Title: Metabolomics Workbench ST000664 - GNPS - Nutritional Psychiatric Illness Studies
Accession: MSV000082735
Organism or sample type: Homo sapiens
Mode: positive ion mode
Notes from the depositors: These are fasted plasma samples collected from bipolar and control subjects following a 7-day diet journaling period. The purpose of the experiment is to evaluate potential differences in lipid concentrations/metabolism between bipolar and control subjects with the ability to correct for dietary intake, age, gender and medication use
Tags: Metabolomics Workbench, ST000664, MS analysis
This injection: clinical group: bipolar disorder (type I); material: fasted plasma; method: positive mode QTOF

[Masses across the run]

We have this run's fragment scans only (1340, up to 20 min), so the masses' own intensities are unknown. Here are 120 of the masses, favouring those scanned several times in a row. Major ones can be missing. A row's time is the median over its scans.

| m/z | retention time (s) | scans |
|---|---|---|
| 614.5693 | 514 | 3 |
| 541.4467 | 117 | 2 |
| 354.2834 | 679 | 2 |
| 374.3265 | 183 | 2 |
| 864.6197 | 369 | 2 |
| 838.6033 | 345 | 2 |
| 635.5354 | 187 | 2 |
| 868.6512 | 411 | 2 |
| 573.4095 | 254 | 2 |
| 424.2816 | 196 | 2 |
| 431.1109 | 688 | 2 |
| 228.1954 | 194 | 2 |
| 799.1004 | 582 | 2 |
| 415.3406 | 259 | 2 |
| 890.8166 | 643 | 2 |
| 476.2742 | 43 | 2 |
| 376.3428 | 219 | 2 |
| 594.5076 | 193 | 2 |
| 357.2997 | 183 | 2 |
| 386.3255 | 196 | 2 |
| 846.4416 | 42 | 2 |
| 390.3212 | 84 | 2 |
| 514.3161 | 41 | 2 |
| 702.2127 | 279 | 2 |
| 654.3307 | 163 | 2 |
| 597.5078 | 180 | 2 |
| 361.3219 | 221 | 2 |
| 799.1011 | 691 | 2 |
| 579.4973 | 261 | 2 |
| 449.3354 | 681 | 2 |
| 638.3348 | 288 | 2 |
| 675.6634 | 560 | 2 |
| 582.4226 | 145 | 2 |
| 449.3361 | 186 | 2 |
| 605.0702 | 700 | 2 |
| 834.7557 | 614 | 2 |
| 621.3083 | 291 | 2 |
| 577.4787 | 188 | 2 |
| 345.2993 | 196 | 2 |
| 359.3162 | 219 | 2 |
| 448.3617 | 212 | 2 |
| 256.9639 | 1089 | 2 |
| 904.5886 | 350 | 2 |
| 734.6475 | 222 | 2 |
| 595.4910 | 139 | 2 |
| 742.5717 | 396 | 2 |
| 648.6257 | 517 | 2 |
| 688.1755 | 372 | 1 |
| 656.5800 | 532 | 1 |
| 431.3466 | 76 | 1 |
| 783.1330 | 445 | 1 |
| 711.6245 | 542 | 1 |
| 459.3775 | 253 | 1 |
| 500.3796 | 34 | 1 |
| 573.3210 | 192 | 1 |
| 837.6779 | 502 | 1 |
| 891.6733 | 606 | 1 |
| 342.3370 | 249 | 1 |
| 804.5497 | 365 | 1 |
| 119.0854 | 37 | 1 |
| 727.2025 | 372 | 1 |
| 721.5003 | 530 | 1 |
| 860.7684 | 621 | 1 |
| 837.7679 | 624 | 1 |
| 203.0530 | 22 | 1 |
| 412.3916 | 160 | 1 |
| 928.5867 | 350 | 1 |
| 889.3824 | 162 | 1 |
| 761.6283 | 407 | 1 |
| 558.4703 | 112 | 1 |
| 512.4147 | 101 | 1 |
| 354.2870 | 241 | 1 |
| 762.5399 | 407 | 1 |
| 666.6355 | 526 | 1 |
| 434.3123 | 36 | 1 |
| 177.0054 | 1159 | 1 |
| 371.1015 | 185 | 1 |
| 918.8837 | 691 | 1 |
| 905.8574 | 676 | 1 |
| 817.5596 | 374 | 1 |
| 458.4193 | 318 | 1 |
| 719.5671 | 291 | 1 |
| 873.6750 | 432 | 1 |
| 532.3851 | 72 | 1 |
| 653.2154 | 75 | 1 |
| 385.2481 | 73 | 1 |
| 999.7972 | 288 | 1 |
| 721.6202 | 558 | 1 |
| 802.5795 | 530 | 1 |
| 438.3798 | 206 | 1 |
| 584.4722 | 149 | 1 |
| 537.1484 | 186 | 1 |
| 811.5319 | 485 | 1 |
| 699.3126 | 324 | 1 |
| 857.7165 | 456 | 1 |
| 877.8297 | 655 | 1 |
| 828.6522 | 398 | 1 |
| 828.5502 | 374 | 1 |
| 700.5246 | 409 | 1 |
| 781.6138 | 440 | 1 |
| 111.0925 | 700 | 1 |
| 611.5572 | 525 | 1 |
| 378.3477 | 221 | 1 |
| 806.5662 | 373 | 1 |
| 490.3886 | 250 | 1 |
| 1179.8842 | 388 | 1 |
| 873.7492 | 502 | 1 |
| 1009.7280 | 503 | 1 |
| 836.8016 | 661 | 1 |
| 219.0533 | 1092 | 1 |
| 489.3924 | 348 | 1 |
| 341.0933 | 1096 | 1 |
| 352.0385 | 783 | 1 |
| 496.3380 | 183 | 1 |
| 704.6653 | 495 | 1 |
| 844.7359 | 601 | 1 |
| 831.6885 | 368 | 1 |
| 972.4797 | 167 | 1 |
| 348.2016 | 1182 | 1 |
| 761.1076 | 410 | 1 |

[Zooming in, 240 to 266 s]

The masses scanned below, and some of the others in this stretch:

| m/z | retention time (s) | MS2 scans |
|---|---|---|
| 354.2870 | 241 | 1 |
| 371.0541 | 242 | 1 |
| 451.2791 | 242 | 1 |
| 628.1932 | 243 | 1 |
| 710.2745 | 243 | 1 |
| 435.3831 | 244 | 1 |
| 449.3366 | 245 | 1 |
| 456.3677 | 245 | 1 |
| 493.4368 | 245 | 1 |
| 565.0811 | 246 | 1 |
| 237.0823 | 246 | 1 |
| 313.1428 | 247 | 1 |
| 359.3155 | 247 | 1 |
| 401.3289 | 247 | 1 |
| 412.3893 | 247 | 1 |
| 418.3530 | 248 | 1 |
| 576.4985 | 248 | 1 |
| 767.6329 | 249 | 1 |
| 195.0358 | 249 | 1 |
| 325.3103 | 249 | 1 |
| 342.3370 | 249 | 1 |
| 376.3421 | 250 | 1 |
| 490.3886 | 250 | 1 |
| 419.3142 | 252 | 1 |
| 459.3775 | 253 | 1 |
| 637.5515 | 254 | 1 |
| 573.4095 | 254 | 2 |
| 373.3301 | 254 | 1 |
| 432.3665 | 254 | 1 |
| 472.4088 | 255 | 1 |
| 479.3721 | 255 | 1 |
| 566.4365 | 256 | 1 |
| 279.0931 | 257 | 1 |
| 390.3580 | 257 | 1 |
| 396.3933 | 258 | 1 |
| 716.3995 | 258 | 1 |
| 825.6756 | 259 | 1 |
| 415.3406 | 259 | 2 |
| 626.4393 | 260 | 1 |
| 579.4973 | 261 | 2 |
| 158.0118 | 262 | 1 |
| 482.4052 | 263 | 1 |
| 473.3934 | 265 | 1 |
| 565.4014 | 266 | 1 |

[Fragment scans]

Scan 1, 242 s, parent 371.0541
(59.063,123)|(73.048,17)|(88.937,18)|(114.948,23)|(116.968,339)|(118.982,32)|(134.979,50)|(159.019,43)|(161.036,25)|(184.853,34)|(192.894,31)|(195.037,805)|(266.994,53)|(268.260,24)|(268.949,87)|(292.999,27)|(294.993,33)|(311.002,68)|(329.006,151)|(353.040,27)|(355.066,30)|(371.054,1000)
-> Reads as metal adduct ion. This scan alone may not settle the call.

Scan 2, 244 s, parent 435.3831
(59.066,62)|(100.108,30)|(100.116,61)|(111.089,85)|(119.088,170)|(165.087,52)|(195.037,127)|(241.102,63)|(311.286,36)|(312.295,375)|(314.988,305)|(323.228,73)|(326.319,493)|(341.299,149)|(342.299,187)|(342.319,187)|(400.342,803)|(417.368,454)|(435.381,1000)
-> Best ion formula, uncertain: C28H51O3+. This scan alone may not settle the call.

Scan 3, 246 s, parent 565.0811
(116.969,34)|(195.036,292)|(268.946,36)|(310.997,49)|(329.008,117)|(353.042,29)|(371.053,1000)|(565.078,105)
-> Ranked ion formulas (unconfirmed): C27H22N2O8PS+, score 0.11.

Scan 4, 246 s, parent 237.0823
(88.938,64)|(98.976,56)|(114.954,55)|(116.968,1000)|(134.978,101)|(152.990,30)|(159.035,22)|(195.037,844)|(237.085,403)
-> Reads as inorganic or metal-containing ion.

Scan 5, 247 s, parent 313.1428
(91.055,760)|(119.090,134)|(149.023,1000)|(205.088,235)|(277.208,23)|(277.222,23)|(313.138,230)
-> [M+H]+ of C19H20O4; probably Benzyl butyl phthalate, CCCCOC(=O)c1ccccc1C(=O)OCc1ccccc1 or a near isomer. Class: Benzene and substituted derivatives.
Possible structures for C19H20O4 [M+H]+ (probability):
Benzyl butyl phthalate, CCCCOC(=O)c1ccccc1C(=O)OCc1ccccc1, p=46%
something else, p=54%
Fragment ions:
91.055 = C7H7+
149.023 = C8H5O3+

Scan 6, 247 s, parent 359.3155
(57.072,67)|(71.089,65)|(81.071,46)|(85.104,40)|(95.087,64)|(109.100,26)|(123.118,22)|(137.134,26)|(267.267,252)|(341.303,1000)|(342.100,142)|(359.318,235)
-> Likely the lipid MG 18:0 (C21H42O4, [M+H]+).
Fragment ions:
81.071 = C6H9+
267.267 = C18H35O+ (C3H8O3 lost)
341.303 = C21H41O3+ (H2O lost)
359.318 = C21H43O4+ precursor

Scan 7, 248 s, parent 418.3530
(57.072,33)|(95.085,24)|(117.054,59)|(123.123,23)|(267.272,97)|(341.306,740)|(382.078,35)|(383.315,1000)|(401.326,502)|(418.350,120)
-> Ion C23H48NO5+, likely [M+NH4]+ of C23H44O5; structure open. Class: Glycerolipids.
Fragment ions:
117.054 = C5H9O3+
341.306 = C21H41O3+ (C2H7NO2 lost)
383.315 = C23H43O4+ (H2O + NH3 lost)
401.326 = C23H45O5+ (NH3 lost)
418.350 = C23H48NO5+ precursor

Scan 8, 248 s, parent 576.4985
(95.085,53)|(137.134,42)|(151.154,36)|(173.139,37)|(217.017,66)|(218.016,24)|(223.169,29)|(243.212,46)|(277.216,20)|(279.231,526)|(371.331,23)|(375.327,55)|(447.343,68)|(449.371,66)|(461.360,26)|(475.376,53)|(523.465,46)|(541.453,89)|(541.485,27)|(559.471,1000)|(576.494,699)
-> Ranked ion formulas (unconfirmed): C36H66NO4+, score 0.82. If right, neutral C36H62O4, [M+NH4]+. Under C36H66NO4+: assigned product ions: 559.471 C36H63O4+, 475.376 C30H51O4+, 375.327 C25H43O2+, 279.231 C18H31O2+, 243.212 C18H27+, 137.134 C10H17+, 95.085 C7H11+.

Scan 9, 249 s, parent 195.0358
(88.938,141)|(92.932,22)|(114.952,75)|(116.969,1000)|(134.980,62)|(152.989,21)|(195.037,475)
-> Reads as inorganic or metal-containing ion.

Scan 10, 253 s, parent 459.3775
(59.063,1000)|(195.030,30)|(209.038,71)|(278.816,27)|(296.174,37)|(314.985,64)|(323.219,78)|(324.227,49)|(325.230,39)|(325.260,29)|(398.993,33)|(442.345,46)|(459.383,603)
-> Ion formula C25H51N2O5+; adduct and structure open. This ion alone may not settle the call.

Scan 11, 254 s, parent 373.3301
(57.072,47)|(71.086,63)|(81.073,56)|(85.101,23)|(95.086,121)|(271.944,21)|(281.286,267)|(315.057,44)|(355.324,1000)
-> Ion formula C22H45O4+; adduct and structure open. Class: Glycerolipids.
Fragment ions:
71.086 = C5H11+
95.086 = C7H11+
281.286 = C19H37O+ (C3H8O3 lost)
355.324 = C22H43O3+ (H2O lost)

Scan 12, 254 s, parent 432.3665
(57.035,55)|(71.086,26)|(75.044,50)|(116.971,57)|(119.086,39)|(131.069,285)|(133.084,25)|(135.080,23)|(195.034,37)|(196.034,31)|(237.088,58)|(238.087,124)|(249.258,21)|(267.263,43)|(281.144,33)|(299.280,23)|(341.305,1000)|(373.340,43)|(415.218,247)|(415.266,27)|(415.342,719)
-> Best ion formula, uncertain: C24H50NO5+.
Fragment ions:
57.035 = C3H5O+
75.044 = C3H7O2+
341.305 = C21H41O3+ (C3H9NO2 lost)
415.342 = C24H47O5+ (NH3 lost)

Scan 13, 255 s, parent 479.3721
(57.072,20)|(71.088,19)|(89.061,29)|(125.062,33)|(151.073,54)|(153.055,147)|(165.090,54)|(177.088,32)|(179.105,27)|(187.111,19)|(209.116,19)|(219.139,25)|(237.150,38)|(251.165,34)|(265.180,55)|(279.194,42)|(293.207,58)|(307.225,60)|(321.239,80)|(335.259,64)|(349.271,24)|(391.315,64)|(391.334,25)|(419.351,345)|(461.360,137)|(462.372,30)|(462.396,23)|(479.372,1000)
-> Ion C29H51O5+, likely [M+H]+ of C29H50O5; structure open.
Fragment ions:
153.055 = C8H9O3+
165.090 = C10H13O2+
187.111 = C13H15O+
209.116 = C12H17O3+
219.139 = C14H19O2+
237.150 = C14H21O3+
251.165 = C15H23O3+
265.180 = C16H25O3+
279.194 = C17H27O3+
307.225 = C19H31O3+
335.259 = C21H35O3+
419.351 = C27H47O3+ (C2H4O2 lost)
461.360 = C29H49O4+ (H2O lost)
479.372 = C29H51O5+ precursor

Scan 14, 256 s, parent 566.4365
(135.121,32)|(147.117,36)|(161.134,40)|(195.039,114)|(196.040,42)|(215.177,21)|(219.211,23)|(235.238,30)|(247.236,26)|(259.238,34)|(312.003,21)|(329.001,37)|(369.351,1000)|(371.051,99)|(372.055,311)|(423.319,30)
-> Ion C33H60NO6+, likely [M+NH4]+ of C33H56O6; structure open.
Possible structures for C33H56O6 [M+NH4]+ (probability):
cholesteryl galactoside, CC(C)CCCC(C)C1CCC2C3CC=C4CC(OC5OC(CO)C(O)C(O)C5O)CCC4(C)C3CCC12C, p=48%
something else, p=52%
Fragment ions:
369.351 = C27H45+

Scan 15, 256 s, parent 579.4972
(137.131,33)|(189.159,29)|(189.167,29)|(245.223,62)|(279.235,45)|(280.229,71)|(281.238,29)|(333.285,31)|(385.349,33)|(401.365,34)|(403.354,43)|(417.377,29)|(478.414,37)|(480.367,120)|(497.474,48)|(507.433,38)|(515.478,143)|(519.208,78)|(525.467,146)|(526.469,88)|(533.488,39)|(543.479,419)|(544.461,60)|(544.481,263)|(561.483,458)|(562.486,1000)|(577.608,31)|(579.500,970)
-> Best ion formula, uncertain: C36H67O5+. This scan alone may not settle the call.

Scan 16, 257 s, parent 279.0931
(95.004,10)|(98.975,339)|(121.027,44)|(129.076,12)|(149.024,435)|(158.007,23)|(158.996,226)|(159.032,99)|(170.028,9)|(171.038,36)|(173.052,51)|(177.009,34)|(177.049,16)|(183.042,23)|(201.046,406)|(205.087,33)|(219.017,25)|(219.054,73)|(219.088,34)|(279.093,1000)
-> Ion formula C18H16OP+; adduct and structure open.

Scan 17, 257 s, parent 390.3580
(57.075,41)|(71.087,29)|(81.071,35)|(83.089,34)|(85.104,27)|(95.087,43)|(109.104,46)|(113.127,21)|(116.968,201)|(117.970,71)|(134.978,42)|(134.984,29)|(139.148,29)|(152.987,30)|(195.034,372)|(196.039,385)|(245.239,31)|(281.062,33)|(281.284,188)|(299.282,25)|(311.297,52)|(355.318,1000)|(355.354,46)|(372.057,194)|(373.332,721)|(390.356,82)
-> Ion formula C22H48NO4+; adduct and structure open. This scan alone may not settle the call.

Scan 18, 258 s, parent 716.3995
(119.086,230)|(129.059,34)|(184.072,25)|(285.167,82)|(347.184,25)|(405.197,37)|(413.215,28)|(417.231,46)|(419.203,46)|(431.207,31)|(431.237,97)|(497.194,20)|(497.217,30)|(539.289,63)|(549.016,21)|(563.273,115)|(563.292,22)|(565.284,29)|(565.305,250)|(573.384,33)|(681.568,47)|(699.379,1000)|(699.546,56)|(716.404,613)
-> Neutral losses: NH3 to 699.379. By mass alone: 119.086 C9H11+.

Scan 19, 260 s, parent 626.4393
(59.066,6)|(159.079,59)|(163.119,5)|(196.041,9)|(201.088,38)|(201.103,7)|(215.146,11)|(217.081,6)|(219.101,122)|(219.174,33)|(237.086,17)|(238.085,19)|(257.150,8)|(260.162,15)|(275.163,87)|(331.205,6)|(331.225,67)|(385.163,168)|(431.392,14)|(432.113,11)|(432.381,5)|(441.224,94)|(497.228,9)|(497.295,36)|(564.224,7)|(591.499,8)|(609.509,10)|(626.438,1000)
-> [M+NH4]+ of C38H56O6; best candidate, uncertain: CC(C)(C)c1cc(CCC(=O)OCC=CCOC(=O)CCc2cc(C(C)(C)C)c(O)c(C(C)(C)C)c2)cc(C(C)(C)C)c1O.
Possible structures for C38H56O6 [M+NH4]+ (probability):
CC(C)(C)c1cc(CCC(=O)OCC=CCOC(=O)CCc2cc(C(C)(C)C)c(O)c(C(C)(C)C)c2)cc(C(C)(C)C)c1O, p=54%
something else, p=46%
Fragment ions:
219.101 = C13H15O3+
219.174 = C15H23O+
238.085 = C15H12NO2+
275.163 = C17H23O3+
331.225 = C21H31O3+
385.163 = C22H25O6+
431.392 = C29H51O2+
497.295 = C30H41O6+
626.438 = C38H60NO6+ precursor

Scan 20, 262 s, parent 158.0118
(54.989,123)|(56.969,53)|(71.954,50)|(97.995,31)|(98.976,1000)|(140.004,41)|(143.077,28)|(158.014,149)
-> Reads as inorganic or metal-containing ion.

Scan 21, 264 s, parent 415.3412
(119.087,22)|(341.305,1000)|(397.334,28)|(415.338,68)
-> Ion C24H47O5+, likely [M+H]+ of C24H46O5; structure open.
Fragment ions:
341.305 = C21H41O3+ (C3H6O2 lost)
415.338 = C24H47O5+ precursor

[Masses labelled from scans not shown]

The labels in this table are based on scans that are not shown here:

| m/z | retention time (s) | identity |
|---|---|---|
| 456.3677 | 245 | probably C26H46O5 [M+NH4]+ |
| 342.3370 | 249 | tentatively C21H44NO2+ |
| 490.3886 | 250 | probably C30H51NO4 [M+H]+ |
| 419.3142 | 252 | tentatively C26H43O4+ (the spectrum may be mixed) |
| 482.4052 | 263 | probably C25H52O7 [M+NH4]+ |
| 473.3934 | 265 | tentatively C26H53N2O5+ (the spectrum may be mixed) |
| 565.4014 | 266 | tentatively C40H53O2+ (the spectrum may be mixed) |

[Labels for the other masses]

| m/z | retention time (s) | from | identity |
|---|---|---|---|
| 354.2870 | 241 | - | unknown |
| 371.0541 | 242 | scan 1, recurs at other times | probably a metal adduct ion (perhaps background, or a peak's tail) |
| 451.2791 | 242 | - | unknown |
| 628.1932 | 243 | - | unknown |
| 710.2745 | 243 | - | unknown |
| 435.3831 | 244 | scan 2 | tentatively C28H51O3+ |
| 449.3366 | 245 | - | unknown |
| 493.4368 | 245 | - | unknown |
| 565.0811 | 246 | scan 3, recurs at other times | unknown (perhaps background, or a peak's tail) |
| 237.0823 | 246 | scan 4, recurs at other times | probably an inorganic or metal-containing ion (perhaps background, or a peak's tail) |
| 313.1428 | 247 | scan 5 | likely Benzyl butyl phthalate or an isomer, C19H20O4 [M+H]+, usually a lab contaminant |
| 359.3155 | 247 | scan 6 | likely MG 18:0, C21H42O4 [M+H]+ |
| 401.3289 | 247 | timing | probably [M+H]+ of the molecule that gives 418.3530 (C23H44O5) |
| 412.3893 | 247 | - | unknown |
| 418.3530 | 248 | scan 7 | probably C23H44O5 [M+NH4]+ |
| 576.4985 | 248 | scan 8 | unknown |
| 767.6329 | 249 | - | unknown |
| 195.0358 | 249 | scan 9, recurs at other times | probably an inorganic or metal-containing ion (perhaps background, or a peak's tail) |
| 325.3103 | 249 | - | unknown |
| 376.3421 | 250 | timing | probably [M+NH4]+ of the molecule that gives 359.3155 (likely MG 18:0) |
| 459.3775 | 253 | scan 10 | probably C25H51N2O5+ |
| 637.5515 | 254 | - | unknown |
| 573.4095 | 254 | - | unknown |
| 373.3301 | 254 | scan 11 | C22H45O4+ |
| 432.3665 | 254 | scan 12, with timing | probably [M+NH4]+ of the molecule that gives 415.3406 (C24H46O5) |
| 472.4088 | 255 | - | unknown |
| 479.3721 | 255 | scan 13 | probably C29H50O5 [M+H]+ |
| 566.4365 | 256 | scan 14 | probably C33H56O6 [M+NH4]+ |
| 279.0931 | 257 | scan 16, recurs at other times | probably C18H16OP+ (perhaps background, or a peak's tail) |
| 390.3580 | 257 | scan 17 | probably C22H48NO4+ |
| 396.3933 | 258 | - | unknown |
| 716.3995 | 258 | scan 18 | unknown |
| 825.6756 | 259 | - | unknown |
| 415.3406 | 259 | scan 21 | probably C24H46O5 [M+H]+ |
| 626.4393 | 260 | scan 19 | tentatively CC(C)(C)c1cc(CCC(=O)OCC=CCOC(=O)CCc2cc(C(C)(C)C)c(O)c(C(C)(C)C)c2)cc(C(C)(C)C)c1O, C38H56O6 [M+NH4]+, usually a lab contaminant |
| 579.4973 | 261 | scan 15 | tentatively C36H67O5+ |
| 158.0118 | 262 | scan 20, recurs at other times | probably an inorganic or metal-containing ion (perhaps background, or a peak's tail) |

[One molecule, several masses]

- At 247 s, 2 masses probably come from one molecule, likely MG 18:0 (C21H42O4): 359.3155 [M+H]+ and 376.3421 [M+NH4]+.
- At 248 s, 2 masses probably come from one molecule, C23H44O5: 418.3530 [M+NH4]+ and 401.3289 [M+H]+.
- At 259 s, 2 masses probably come from one molecule, C24H46O5: 415.3406 [M+H]+ and 432.3665 [M+NH4]+.